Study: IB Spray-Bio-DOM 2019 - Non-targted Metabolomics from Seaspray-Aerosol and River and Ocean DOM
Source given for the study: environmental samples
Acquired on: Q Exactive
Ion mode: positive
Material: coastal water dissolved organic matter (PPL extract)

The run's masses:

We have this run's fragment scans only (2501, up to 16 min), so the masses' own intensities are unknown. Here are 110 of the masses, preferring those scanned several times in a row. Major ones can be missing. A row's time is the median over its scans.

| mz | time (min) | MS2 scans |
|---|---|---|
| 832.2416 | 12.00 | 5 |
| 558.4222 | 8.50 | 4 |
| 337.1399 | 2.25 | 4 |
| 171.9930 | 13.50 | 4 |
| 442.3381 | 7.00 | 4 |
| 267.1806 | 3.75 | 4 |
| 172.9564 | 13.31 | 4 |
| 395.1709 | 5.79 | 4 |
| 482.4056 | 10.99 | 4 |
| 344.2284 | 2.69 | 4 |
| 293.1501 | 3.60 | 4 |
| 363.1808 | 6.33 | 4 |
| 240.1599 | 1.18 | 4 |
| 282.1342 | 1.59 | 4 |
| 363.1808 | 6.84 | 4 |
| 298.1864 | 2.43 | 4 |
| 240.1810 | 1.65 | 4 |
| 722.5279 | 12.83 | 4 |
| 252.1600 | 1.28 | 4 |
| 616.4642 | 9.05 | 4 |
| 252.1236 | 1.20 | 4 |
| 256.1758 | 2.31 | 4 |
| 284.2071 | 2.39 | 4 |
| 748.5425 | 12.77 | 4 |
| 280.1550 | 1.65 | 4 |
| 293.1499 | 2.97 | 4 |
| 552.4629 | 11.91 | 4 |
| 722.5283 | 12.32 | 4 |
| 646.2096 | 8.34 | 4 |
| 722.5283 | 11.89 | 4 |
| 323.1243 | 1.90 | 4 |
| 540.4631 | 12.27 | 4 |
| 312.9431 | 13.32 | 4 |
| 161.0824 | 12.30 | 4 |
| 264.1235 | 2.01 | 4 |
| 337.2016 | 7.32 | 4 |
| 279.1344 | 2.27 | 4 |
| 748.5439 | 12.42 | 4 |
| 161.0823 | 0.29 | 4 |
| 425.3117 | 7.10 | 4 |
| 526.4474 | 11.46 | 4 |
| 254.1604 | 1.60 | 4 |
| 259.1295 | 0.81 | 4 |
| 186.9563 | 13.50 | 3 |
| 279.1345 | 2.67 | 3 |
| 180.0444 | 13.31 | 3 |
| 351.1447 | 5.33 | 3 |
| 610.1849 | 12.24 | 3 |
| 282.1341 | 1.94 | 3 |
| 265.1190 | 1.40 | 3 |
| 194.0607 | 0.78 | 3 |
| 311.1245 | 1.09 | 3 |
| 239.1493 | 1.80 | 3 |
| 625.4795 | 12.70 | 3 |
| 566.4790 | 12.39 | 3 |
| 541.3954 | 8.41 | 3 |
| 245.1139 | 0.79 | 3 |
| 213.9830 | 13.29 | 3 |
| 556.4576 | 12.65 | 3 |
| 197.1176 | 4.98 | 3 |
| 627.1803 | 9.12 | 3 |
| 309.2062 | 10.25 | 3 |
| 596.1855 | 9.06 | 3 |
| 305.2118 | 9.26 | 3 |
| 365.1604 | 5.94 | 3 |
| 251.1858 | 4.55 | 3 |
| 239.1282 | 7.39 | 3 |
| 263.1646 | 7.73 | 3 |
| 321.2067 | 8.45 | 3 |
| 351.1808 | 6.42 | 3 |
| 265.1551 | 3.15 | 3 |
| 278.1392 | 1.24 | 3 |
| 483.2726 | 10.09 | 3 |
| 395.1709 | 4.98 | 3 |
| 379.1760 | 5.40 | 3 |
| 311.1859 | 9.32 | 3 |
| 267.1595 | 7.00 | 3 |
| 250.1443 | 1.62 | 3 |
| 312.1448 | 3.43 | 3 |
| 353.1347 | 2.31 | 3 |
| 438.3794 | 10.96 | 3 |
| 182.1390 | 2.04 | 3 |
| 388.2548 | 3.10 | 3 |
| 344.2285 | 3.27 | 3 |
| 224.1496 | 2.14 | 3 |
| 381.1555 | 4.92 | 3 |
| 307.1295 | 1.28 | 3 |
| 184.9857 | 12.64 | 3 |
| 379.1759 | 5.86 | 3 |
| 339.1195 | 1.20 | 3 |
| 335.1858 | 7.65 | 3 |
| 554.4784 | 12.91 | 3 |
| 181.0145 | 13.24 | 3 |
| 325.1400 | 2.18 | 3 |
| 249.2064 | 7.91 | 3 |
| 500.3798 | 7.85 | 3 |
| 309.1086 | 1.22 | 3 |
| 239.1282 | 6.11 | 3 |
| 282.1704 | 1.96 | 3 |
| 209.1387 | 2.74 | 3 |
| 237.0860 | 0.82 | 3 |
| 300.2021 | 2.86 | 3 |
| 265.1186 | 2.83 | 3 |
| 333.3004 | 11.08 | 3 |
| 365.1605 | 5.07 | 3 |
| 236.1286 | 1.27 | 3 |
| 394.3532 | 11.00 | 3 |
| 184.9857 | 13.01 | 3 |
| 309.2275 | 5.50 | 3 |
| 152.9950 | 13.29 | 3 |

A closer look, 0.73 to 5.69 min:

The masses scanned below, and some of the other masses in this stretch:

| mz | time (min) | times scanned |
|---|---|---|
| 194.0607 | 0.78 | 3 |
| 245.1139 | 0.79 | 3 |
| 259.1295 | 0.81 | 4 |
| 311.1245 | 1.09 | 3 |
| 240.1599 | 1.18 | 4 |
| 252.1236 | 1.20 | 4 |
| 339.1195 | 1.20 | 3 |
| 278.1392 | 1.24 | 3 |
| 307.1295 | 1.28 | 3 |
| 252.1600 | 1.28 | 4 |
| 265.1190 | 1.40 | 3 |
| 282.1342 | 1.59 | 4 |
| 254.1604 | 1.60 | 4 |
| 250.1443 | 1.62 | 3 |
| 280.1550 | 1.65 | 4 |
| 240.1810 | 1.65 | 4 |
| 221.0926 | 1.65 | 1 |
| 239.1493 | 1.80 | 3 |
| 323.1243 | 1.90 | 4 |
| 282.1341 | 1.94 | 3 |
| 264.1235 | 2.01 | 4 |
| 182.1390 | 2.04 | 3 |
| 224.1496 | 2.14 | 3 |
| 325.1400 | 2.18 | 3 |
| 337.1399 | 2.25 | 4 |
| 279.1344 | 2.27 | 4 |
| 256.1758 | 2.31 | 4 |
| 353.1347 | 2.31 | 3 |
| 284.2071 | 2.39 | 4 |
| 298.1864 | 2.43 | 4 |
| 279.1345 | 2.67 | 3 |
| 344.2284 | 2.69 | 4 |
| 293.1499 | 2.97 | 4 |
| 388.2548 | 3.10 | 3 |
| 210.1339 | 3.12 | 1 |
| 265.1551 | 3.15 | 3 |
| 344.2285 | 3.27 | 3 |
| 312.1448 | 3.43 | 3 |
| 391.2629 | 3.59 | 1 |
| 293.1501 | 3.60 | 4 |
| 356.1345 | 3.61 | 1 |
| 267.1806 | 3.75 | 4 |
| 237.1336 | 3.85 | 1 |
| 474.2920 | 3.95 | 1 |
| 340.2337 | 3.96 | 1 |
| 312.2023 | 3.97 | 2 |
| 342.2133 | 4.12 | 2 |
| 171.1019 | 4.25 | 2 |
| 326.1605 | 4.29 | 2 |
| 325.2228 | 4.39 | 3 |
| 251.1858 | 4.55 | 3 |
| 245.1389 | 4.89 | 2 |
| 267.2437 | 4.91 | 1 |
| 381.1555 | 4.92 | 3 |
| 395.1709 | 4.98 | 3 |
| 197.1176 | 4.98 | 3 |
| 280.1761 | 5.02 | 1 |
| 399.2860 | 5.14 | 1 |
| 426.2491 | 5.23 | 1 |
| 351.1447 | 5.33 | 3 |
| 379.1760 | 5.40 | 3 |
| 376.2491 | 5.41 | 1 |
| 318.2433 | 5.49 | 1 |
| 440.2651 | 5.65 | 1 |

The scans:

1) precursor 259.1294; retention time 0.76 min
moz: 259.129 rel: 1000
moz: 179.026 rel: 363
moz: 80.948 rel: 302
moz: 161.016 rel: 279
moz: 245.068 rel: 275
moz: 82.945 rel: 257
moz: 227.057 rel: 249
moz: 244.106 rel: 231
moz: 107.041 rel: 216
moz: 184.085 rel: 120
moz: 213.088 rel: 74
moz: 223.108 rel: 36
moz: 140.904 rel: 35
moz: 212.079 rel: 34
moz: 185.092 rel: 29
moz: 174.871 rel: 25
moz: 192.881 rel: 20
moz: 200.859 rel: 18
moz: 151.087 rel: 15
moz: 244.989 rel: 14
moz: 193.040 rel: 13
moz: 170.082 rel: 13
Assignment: The ion is C11H19N2O5+. This scan alone may not settle the call. Much of the strong signal is not assigned to this ion.

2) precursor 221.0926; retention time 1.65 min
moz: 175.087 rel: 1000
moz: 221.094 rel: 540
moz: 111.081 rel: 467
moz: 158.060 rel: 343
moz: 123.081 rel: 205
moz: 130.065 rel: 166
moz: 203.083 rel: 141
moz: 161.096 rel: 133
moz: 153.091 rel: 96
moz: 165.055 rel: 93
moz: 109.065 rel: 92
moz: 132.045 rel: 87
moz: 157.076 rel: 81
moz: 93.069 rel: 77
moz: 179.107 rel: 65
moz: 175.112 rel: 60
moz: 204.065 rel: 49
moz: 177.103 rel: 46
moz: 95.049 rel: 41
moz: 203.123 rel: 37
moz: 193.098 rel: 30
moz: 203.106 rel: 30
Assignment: The ion is C11H13N2O3+. Estimated probability 0.99.
Peaks:
m/z 95.049 C6H7O+
m/z 109.065 C7H9O+
m/z 111.081 C7H11O+
m/z 123.081 C8H11O+ loss of C3H2N2O2
m/z 130.065 C9H8N+ loss of C2H5NO3
m/z 132.045 C8H6NO+ loss of C3H7NO2
m/z 153.091 C9H13O2+ loss of C2N2O
m/z 157.076 C10H9N2+ loss of CH2O2 + H2O
m/z 158.060 C10H8NO+ loss of CH5NO2
m/z 165.055 C9H9O3+ loss of C2H4N2
m/z 175.087 C10H11N2O+ loss of CH2O2
m/z 177.103 C10H13N2O+ loss of CO2
m/z 204.065 C11H10NO3+ loss of NH3
m/z 221.094 C11H13N2O3+ (precursor)

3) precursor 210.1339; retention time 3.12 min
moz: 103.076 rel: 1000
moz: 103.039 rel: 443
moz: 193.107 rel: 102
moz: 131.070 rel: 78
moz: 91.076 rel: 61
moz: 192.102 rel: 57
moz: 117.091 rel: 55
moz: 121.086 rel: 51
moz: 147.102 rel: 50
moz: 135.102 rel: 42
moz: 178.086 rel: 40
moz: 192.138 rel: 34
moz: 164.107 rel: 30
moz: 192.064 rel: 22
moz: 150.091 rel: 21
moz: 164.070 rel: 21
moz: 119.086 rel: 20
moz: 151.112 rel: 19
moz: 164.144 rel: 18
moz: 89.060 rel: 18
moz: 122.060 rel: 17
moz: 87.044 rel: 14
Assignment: Ion C8H20NO5+, likely [M+NH4]+ of C8H16O5; structure open. Estimated probability 0.94.
Peaks:
m/z 91.076 C4H11O2+
m/z 103.039 C4H7O3+
m/z 103.076 C5H11O2+
m/z 117.091 C6H13O2+ loss of C2H7NO3
m/z 121.086 C5H13O3+ loss of C3H7NO2
m/z 131.070 C6H11O3+
m/z 135.102 C6H15O3+ loss of C2H5NO2
m/z 147.102 C7H15O3+ loss of CH5NO2
m/z 193.107 C8H17O5+ loss of NH3

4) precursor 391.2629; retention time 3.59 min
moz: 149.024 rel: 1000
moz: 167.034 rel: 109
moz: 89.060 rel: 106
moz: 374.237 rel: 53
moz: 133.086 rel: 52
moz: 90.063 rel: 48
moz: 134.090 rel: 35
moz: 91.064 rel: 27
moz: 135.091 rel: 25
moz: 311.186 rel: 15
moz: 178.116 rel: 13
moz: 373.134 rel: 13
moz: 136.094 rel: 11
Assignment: C19H39N2O4S+ fits the precursor's mass; [M+H]+ of C19H38N2O4S. Structure not assigned.
Peaks:
m/z 149.024 C8H5O3+
m/z 167.034 C8H7O4+
m/z 374.237 C19H36NO4S+ loss of NH3

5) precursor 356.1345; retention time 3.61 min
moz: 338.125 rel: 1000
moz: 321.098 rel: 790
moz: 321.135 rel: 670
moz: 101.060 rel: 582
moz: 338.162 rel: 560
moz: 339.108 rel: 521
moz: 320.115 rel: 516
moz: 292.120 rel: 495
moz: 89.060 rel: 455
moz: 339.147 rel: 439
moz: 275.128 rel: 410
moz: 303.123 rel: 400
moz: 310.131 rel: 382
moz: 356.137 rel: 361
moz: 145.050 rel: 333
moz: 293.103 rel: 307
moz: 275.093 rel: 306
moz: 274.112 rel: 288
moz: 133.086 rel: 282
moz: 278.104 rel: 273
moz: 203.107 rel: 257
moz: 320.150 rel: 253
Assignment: The ion is C16H22NO8+. Estimated probability 0.94.
Peaks:
m/z 89.060 C4H9O2+
m/z 101.060 C5H9O2+
m/z 133.086 C6H13O3+
m/z 145.050 C6H9O4+
m/z 203.107 C13H15O2+
m/z 275.093 C15H15O5+
m/z 278.104 C14H16NO5+ loss of C2H6O3
m/z 293.103 C15H17O6+ loss of CH5NO2
m/z 321.098 C16H17O7+ loss of H2O + NH3
m/z 338.125 C16H20NO7+ loss of H2O
m/z 339.108 C16H19O8+ loss of NH3
m/z 356.137 C16H22NO8+ (precursor)

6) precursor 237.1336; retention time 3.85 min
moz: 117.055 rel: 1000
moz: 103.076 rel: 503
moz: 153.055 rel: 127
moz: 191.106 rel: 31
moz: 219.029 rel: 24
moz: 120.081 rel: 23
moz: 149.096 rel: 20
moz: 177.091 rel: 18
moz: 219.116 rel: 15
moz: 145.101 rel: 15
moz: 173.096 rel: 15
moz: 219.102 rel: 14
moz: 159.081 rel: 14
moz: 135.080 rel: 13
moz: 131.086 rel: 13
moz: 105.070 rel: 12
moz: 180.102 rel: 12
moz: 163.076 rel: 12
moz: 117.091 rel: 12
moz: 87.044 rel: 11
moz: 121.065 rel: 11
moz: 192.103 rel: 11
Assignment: Ion C10H21O6+, likely [M+H]+ of C10H20O6; structure open. Estimated probability 0.97. Class: Carboxylic acids and derivatives.
Peaks:
m/z 103.076 C5H11O2+
m/z 117.055 C5H9O3+
m/z 153.055 C8H9O3+
Ranked candidates for C10H20O6 [M+H]+:
0.39 methyl 2-[2-[2-(2-methoxyethoxy)ethoxy]ethoxy]acetate, COCCOCCOCCOCC(=O)OC
0.24 2-[2-(2-methoxyethoxy)ethoxy]ethyl 2-methoxyacetate, COCCOCCOCCOC(=O)COC
0.37 not listed

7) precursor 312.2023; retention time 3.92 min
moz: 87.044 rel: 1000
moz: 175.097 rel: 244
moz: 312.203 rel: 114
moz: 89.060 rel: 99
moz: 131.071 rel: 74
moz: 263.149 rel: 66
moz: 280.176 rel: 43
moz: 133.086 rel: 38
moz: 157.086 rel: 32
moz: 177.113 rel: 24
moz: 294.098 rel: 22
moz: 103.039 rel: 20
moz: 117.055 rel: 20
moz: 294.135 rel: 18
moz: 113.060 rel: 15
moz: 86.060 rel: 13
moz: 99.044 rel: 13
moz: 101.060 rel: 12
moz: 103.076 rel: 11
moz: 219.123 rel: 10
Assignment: Ion C13H30NO7+, likely [M+NH4]+ of C13H26O7; structure open. Estimated probability 0.99.
Peaks:
m/z 87.044 C4H7O2+
m/z 89.060 C4H9O2+
m/z 131.071 C6H11O3+
m/z 263.149 C12H23O6+
m/z 280.176 C12H26NO6+ loss of CH4O
m/z 312.203 C13H30NO7+ (precursor)
Ranked candidates for C13H26O7 [M+NH4]+:
0.18 COCCOCCOCCOCCOCCOC(C)=O
0.07 2-methoxy-1,4,7,10,13,16-hexaoxacyclooctadecane, COC1COCCOCCOCCOCCOCCO1
0.03 COCCOCCOCCOCCOCCOCC=O
0.72 not listed

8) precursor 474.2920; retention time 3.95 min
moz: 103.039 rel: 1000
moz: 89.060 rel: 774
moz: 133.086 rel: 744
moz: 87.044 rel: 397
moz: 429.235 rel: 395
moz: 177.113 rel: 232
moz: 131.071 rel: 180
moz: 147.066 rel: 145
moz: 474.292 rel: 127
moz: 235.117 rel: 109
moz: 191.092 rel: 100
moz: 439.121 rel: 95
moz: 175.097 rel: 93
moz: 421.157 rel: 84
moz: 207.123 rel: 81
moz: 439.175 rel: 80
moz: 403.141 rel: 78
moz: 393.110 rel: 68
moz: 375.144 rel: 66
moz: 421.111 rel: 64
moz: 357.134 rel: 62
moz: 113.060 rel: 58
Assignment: Ion C20H44NO11+, likely [M+NH4]+ of C20H40O11; structure open. Estimated probability 0.94.
Peaks:
m/z 87.044 C4H7O2+
m/z 89.060 C4H9O2+
m/z 103.039 C4H7O3+
m/z 113.060 C6H9O2+
m/z 131.071 C6H11O3+
m/z 133.086 C6H13O3+
m/z 147.066 C6H11O4+
m/z 175.097 C8H15O4+
m/z 177.113 C8H17O4+
m/z 191.092 C8H15O5+
m/z 207.123 C9H19O5+
m/z 235.117 C10H19O6+
m/z 429.235 C18H37O11+ loss of C2H7N
m/z 474.292 C20H44NO11+ (precursor)
Ranked candidates for C20H40O11 [M+NH4]+:
0.19 CCOC(=O)COCCOCCOCCOCCOCCOCCOCCOCCO (in silico)
0.81 not listed

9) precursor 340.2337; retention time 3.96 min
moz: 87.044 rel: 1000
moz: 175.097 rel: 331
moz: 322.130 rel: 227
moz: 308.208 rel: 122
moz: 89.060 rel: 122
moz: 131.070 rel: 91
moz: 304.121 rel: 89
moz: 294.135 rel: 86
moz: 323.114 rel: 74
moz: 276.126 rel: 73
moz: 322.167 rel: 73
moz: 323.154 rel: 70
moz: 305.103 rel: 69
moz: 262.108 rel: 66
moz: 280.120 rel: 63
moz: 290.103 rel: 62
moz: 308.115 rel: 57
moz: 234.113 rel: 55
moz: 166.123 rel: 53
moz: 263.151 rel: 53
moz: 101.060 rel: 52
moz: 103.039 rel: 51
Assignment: The ion is C15H34NO7+. This ion alone may not settle the call. Estimated probability 0.96.
Peaks:
m/z 87.044 C4H7O2+
m/z 89.060 C4H9O2+
m/z 101.060 C5H9O2+
m/z 103.039 C4H7O3+
m/z 131.070 C6H11O3+
m/z 166.123 C10H16NO+
m/z 175.097 C8H15O4+
m/z 308.208 C14H30NO6+ loss of CH4O

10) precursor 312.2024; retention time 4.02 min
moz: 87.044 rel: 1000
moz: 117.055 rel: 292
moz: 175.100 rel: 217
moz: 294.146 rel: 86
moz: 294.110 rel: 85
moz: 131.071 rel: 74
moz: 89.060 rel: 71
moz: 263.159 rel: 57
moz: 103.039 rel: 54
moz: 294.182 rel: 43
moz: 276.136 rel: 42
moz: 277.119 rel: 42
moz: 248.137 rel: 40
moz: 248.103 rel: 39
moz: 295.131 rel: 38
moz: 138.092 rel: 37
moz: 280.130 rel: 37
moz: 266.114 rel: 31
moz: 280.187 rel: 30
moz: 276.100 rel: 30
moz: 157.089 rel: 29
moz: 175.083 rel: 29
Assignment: Ion C13H30NO7+, likely [M+NH4]+ of C13H26O7; structure open. Estimated probability 0.99.
Peaks:
m/z 87.044 C4H7O2+
m/z 89.060 C4H9O2+
m/z 103.039 C4H7O3+
m/z 117.055 C5H9O3+
m/z 131.071 C6H11O3+

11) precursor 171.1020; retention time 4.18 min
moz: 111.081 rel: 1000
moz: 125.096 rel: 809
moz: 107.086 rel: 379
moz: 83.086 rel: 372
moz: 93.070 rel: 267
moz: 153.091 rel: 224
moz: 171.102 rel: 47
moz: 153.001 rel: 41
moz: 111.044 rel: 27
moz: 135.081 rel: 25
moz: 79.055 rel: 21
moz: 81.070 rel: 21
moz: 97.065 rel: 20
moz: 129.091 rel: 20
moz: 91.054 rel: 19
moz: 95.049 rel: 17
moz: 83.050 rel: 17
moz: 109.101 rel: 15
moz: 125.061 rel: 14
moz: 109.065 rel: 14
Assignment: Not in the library, but it fragments like 3-phenyllactic acid (O=C(O)C(O)Cc1ccccc1) offset by +4.0313 = +H4. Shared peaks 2, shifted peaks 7. Likely C9H14O3, observed as [M+H]+. Most simply four more hydrogens, position undetermined. The scaffold is a hypothesis.
Peaks:
m/z 79.055 C6H7+ loss of C3H8O3
m/z 81.070 C6H9+ loss of C3H6O3
m/z 83.086 C6H11+ loss of C3H4O3
m/z 91.054 C7H7+
m/z 93.070 C7H9+ loss of C2H6O3
m/z 107.086 C8H11+ loss of CH2O2 + H2O
m/z 109.101 C8H13+ loss of CH2O3
m/z 111.081 C7H11O+ loss of C2H4O2
m/z 125.061 C7H9O2+ loss of C2H6O
m/z 125.096 C8H13O+ loss of CH2O2
m/z 135.081 C9H11O+ loss of 2 H2O
m/z 153.091 C9H13O2+ loss of H2O
m/z 171.102 C9H15O3+ (precursor)

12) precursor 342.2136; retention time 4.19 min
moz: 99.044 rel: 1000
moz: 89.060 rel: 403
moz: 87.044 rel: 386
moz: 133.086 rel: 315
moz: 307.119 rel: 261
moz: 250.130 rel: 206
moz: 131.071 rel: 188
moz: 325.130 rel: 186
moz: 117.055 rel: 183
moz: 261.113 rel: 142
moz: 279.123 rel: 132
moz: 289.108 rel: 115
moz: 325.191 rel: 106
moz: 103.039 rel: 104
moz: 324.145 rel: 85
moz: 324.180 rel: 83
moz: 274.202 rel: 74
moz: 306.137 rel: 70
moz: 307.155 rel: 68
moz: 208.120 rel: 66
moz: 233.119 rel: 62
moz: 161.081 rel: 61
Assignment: Ion C14H32NO8+, likely [M+NH4]+ of C14H28O8; structure open. Estimated probability 0.91.
Peaks:
m/z 87.044 C4H7O2+
m/z 89.060 C4H9O2+
m/z 99.044 C5H7O2+
m/z 103.039 C4H7O3+
m/z 117.055 C5H9O3+
m/z 131.071 C6H11O3+
m/z 133.086 C6H13O3+
m/z 161.081 C7H13O4+
Ranked candidates for C14H28O8 [M+NH4]+:
0.22 COC(=O)CCOCCOCCOCCOCCOCCO
0.78 not listed

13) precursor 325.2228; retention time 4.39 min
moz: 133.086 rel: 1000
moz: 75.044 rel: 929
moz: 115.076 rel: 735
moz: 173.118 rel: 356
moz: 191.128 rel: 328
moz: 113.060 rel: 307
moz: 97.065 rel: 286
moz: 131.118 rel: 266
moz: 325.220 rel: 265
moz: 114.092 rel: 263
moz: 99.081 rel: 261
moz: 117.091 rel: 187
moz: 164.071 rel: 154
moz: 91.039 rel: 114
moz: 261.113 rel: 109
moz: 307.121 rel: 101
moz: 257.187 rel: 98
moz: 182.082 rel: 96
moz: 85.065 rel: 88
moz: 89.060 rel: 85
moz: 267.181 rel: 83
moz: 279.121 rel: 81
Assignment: Ion C15H33O7+, likely [M+H]+ of C15H32O7; structure open. Estimated probability 0.95.
Peaks:
m/z 75.044 C3H7O2+
m/z 85.065 C5H9O+
m/z 89.060 C4H9O2+
m/z 91.039 C3H7O3+
m/z 97.065 C6H9O+
m/z 99.081 C6H11O+
m/z 113.060 C6H9O2+
m/z 115.076 C6H11O2+
m/z 117.091 C6H13O2+
m/z 133.086 C6H13O3+
m/z 173.118 C9H17O3+
m/z 191.128 C9H19O4+
m/z 267.181 C12H27O6+ loss of C3H6O
m/z 325.220 C15H33O7+ (precursor)

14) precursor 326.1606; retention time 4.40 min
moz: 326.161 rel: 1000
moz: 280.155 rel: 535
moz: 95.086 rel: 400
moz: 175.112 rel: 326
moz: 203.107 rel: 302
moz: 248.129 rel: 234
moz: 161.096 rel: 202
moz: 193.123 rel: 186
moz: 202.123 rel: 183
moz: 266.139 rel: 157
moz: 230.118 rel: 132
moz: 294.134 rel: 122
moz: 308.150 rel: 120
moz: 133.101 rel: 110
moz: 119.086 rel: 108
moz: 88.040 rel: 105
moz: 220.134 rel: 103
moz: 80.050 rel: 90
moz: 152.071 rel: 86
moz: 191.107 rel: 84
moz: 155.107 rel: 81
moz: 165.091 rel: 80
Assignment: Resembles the [M+H]+ spectrum of 3-Pyrrolidineacetic acid, 2-carboxy-4-[(1Z,3E,5R)-5-carboxy-1-methyl-1,3-hexadien-1-yl]-, (2S,3S,4S)- (CC(=CC=CC(C)C(=O)O)C1CNC(C(=O)O)C1CC(=O)O, m/z 312.1442); the precursor differs by +CH2. 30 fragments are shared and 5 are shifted. So [M+H]+ of C16H23NO6. Reads as one more CH2 (methylated form or homolog). The formula is firmer than the structure.
Peaks:
m/z 80.050 C5H6N+
m/z 88.040 C3H6NO2+
m/z 95.086 C7H11+
m/z 119.086 C9H11+
m/z 133.101 C10H13+
m/z 152.071 C8H10NO2+
m/z 155.107 C9H15O2+
m/z 161.096 C11H13O+
m/z 165.091 C10H13O2+
m/z 175.112 C12H15O+
m/z 191.107 C12H15O2+
m/z 193.123 C12H17O2+
m/z 202.123 C13H16NO+
m/z 203.107 C13H15O2+
m/z 220.134 C13H18NO2+
m/z 230.118 C14H16NO2+
m/z 248.129 C14H18NO3+ loss of C2H6O3
m/z 266.139 C14H20NO4+ loss of C2H4O2
m/z 280.155 C15H22NO4+ loss of CH2O2
m/z 294.134 C15H20NO5+ loss of CH4O
m/z 308.150 C16H22NO5+ loss of H2O
m/z 326.161 C16H24NO6+ (precursor)

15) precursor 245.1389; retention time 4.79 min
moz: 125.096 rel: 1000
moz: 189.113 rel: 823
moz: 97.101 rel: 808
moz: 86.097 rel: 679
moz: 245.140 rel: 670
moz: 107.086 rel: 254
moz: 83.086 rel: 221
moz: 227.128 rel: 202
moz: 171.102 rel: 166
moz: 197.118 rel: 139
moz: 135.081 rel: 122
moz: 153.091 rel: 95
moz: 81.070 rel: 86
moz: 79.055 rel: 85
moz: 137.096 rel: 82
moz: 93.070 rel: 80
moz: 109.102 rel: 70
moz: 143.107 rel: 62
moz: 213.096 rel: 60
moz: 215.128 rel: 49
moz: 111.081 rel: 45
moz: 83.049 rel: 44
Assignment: Mass differences fit H2O to 227.128, C6H10O5 to 83.086. Fragments with one fitting formula: 171.102 C9H15O3+, 143.107 C8H15O2+, 137.096 C9H13O+, 125.096 C8H13O+, 109.102 C8H13+, 107.086 C8H11+, 97.101 C7H13+, 93.070 C7H9+, 86.097 C5H12N+, 83.086 C6H11+, 81.070 C6H9+, 79.055 C6H7+. Commonly read as 86.097 (leucine or isoleucine immonium), though other structures fit.

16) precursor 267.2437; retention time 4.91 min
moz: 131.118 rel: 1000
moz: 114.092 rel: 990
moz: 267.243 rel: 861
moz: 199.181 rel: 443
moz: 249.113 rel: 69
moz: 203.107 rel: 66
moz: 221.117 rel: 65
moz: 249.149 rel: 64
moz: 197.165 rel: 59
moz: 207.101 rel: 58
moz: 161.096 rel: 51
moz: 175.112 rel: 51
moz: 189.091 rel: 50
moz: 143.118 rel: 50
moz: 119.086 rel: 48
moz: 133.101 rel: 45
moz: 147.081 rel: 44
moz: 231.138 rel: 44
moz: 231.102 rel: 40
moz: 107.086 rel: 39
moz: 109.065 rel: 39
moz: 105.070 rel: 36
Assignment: Ion C16H31N2O+, likely [M+H]+ of C16H30N2O; structure open. Estimated probability 0.99.
Peaks:
m/z 114.092 C6H12NO+
m/z 119.086 C9H11+
m/z 131.118 C6H15N2O+
m/z 133.101 C10H13+
m/z 143.118 C7H15N2O+
m/z 197.165 C11H21N2O+ loss of C5H10
m/z 199.181 C11H23N2O+ loss of C5H8
m/z 267.243 C16H31N2O+ (precursor)

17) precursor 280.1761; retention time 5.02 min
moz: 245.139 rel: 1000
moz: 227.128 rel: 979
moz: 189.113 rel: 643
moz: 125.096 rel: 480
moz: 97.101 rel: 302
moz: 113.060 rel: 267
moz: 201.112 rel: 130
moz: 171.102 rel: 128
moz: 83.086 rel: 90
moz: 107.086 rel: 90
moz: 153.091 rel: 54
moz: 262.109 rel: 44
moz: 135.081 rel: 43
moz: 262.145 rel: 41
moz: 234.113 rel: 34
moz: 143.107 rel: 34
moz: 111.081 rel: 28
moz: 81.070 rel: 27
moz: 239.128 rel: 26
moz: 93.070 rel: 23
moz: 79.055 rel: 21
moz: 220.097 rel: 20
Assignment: Ion C12H26NO6+, likely [M+NH4]+ of C12H22O6; structure open. Estimated probability 0.97.
Peaks:
m/z 83.086 C6H11+
m/z 97.101 C7H13+
m/z 107.086 C8H11+
m/z 113.060 C6H9O2+
m/z 125.096 C8H13O+
m/z 135.081 C9H11O+
m/z 153.091 C9H13O2+
m/z 171.102 C9H15O3+
m/z 189.113 C9H17O4+ loss of C3H9NO2
m/z 201.112 C10H17O4+
m/z 227.128 C12H19O4+ loss of 2 H2O + NH3
m/z 245.139 C12H21O5+ loss of H2O + NH3

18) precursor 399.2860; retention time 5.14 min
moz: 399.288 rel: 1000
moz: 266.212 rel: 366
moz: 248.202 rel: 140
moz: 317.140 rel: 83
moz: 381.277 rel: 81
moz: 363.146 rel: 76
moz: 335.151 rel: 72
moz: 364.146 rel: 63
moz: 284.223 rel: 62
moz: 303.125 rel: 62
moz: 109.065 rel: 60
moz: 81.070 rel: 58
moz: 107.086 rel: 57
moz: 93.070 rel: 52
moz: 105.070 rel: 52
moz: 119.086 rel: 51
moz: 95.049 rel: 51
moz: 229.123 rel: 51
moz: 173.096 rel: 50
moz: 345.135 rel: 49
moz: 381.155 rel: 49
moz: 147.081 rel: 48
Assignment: Best ion formula, uncertain: C21H39N2O5+. Estimated probability 0.69.
Peaks:
m/z 81.070 C6H9+
m/z 93.070 C7H9+
m/z 95.049 C6H7O+
m/z 105.070 C8H9+
m/z 107.086 C8H11+
m/z 109.065 C7H9O+
m/z 119.086 C9H11+
m/z 147.081 C10H11O+
m/z 173.096 C12H13O+
m/z 248.202 C16H26NO+
m/z 266.212 C16H28NO2+
m/z 284.223 C16H30NO3+
m/z 399.288 C21H39N2O5+ (precursor)

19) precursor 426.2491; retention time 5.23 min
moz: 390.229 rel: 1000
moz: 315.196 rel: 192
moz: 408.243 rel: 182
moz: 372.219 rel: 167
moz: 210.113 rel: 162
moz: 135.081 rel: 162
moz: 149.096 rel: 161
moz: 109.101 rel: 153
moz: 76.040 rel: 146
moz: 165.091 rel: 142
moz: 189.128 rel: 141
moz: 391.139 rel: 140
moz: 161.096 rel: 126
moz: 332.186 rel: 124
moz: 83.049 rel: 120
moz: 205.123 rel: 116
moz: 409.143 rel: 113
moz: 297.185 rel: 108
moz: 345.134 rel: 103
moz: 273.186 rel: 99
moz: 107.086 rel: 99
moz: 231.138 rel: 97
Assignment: The ion is C22H36NO7+. Estimated probability 0.99.
Peaks:
m/z 76.040 C2H6NO2+
m/z 83.049 C5H7O+
m/z 107.086 C8H11+
m/z 109.101 C8H13+
m/z 135.081 C9H11O+
m/z 149.096 C10H13O+
m/z 161.096 C11H13O+
m/z 165.091 C10H13O2+
m/z 189.128 C13H17O+
m/z 205.123 C13H17O2+
m/z 210.113 C11H16NO3+
m/z 231.138 C15H19O2+
m/z 273.186 C18H25O2+
m/z 297.185 C20H25O2+
m/z 315.196 C20H27O3+
m/z 332.186 C19H26NO4+
m/z 372.219 C22H30NO4+ loss of 3 H2O
m/z 390.229 C22H32NO5+ loss of 2 H2O

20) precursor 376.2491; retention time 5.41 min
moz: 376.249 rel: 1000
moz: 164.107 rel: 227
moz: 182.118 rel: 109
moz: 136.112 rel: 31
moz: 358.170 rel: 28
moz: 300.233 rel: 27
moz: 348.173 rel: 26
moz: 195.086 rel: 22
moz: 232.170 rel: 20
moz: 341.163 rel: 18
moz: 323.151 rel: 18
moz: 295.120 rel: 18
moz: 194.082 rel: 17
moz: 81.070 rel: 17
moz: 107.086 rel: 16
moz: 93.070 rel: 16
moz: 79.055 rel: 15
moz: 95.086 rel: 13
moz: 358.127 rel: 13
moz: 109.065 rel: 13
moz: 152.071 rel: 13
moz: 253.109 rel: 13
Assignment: Ion C22H34NO4+, likely [M+H]+ of C22H33NO4; structure open. Estimated probability 0.75.
Peaks:
m/z 79.055 C6H7+
m/z 81.070 C6H9+
m/z 93.070 C7H9+
m/z 95.086 C7H11+
m/z 107.086 C8H11+
m/z 109.065 C7H9O+
m/z 136.112 C9H14N+
m/z 152.071 C8H10NO2+
m/z 164.107 C10H14NO+
m/z 182.118 C10H16NO2+
m/z 194.082 C10H12NO3+
m/z 232.170 C15H22NO+
m/z 300.233 C20H30NO+ loss of C2H4O3
m/z 376.249 C22H34NO4+ (precursor)

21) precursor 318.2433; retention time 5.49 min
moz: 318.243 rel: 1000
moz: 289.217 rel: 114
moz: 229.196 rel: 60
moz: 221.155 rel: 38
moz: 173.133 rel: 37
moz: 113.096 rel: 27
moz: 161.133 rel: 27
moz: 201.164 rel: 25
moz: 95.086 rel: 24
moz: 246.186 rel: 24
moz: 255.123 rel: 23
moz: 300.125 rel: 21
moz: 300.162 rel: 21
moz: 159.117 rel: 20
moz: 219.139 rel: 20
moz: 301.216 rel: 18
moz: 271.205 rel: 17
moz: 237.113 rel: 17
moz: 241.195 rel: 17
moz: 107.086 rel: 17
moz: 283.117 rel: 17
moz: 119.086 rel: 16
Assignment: The ion is C20H32NO2+. Estimated probability 0.99.
Peaks:
m/z 95.086 C7H11+
m/z 107.086 C8H11+
m/z 113.096 C7H13O+
m/z 119.086 C9H11+
m/z 159.117 C12H15+
m/z 161.133 C12H17+
m/z 173.133 C13H17+
m/z 201.164 C15H21+
m/z 219.139 C14H19O2+ loss of C6H13N
m/z 221.155 C14H21O2+ loss of C6H11N
m/z 229.196 C17H25+ loss of C3H7NO2
m/z 241.195 C18H25+ loss of C2H7NO2
m/z 246.186 C16H24NO+ loss of C4H8O
m/z 271.205 C19H27O+ loss of CH5NO
m/z 289.217 C19H29O2+ loss of CH3N
m/z 301.216 C20H29O2+ loss of NH3
m/z 318.243 C20H32NO2+ (precursor)

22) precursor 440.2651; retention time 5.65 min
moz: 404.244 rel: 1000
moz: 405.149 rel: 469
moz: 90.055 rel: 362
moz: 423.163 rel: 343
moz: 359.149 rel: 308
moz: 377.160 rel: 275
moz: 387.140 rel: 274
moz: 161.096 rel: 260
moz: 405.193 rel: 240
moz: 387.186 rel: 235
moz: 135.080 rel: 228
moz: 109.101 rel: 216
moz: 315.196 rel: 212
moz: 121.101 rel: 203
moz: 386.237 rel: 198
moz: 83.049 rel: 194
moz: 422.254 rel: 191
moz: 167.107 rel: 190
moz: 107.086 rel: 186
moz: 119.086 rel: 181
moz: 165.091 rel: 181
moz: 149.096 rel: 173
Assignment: The ion is C23H38NO7+. Estimated probability 0.92.
Peaks:
m/z 83.049 C5H7O+
m/z 90.055 C3H8NO2+
m/z 107.086 C8H11+
m/z 109.101 C8H13+
m/z 119.086 C9H11+
m/z 121.101 C9H13+
m/z 135.080 C9H11O+
m/z 149.096 C10H13O+
m/z 161.096 C11H13O+
m/z 165.091 C10H13O2+
m/z 167.107 C10H15O2+
m/z 315.196 C20H27O3+
m/z 404.244 C23H34NO5+ loss of 2 H2O
m/z 422.254 C23H36NO6+ loss of H2O

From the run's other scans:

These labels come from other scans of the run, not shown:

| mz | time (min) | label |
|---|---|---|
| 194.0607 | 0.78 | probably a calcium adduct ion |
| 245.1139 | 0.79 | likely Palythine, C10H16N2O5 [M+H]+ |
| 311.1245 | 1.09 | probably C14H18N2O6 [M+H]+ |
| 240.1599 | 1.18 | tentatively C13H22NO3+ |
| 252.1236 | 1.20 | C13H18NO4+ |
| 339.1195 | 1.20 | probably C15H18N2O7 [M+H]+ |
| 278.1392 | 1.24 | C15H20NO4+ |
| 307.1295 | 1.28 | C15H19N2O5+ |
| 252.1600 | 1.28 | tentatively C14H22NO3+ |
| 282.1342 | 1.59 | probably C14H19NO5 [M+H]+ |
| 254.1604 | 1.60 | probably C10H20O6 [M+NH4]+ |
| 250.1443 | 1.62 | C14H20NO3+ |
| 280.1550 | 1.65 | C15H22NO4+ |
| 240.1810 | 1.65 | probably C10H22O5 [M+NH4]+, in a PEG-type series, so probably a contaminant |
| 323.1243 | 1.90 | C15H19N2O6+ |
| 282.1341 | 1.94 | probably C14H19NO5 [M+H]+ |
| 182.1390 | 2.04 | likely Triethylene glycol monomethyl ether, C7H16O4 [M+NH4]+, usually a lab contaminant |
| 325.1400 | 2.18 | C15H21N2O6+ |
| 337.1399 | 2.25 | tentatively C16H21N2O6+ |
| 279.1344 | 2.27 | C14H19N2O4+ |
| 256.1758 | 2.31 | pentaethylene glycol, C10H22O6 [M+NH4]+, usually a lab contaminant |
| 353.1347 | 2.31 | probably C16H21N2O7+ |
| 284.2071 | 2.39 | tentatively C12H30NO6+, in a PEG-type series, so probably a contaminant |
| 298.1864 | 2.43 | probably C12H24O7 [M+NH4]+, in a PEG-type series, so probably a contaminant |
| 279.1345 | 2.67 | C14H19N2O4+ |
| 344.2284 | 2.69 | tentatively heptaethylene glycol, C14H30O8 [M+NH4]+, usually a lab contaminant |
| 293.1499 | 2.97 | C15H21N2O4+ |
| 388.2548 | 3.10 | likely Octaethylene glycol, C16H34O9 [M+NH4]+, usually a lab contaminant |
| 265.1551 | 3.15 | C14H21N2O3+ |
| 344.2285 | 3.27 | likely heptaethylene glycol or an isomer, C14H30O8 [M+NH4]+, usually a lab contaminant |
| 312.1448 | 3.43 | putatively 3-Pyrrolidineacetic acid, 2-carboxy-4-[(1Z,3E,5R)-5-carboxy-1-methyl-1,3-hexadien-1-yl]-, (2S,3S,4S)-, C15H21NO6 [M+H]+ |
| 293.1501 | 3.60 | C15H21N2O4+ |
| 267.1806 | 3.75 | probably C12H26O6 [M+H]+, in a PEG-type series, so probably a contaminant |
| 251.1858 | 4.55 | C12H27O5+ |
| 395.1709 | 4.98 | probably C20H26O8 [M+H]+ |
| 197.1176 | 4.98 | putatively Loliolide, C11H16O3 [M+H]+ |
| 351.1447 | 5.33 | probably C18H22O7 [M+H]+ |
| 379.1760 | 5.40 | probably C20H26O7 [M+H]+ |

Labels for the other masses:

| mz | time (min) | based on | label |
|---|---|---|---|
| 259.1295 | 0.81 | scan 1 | probably C11H19N2O5+ (the spectrum may be mixed) |
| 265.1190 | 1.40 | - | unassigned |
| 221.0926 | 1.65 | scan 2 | C11H13N2O3+ |
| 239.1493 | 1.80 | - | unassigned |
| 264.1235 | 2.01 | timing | probably [M+H-H2O]+ of the molecule that gives 282.1341 (C14H19NO5) |
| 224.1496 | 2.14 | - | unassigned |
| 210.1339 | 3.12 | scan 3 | probably C8H16O5 [M+NH4]+ |
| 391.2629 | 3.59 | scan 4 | probably C19H38N2O4S [M+H]+ |
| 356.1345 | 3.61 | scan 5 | C16H22NO8+ |
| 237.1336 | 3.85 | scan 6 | probably C10H20O6 [M+H]+ |
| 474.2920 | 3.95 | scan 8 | probably C20H40O11 [M+NH4]+, in a PEG-type series, so probably a contaminant |
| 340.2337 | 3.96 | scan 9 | probably C15H34NO7+ |
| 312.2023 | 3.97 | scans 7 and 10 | probably C13H26O7 [M+NH4]+, in a PEG-type series, so probably a contaminant |
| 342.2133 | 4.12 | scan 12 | probably C14H28O8 [M+NH4]+, in a PEG-type series, so probably a contaminant |
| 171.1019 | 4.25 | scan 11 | probably C9H14O3 [M+H]+ |
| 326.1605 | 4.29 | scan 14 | probably C16H23NO6 [M+H]+ |
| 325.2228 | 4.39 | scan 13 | probably C15H32O7 [M+H]+ |
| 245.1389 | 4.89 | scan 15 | unassigned |
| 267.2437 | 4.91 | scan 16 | probably C16H30N2O [M+H]+ |
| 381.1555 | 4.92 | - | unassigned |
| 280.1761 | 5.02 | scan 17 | probably C12H22O6 [M+NH4]+ |
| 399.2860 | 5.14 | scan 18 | tentatively C21H39N2O5+ |
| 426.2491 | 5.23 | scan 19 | C22H36NO7+ |
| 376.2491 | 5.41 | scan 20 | probably C22H33NO4 [M+H]+ |
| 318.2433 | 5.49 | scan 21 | C20H32NO2+ |
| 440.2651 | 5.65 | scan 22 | C23H38NO7+ |

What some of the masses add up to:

- At 1.94 min, 2 masses probably come from one molecule, C14H19NO5: 282.1341 [M+H]+ and 264.1235 [M+H-H2O]+.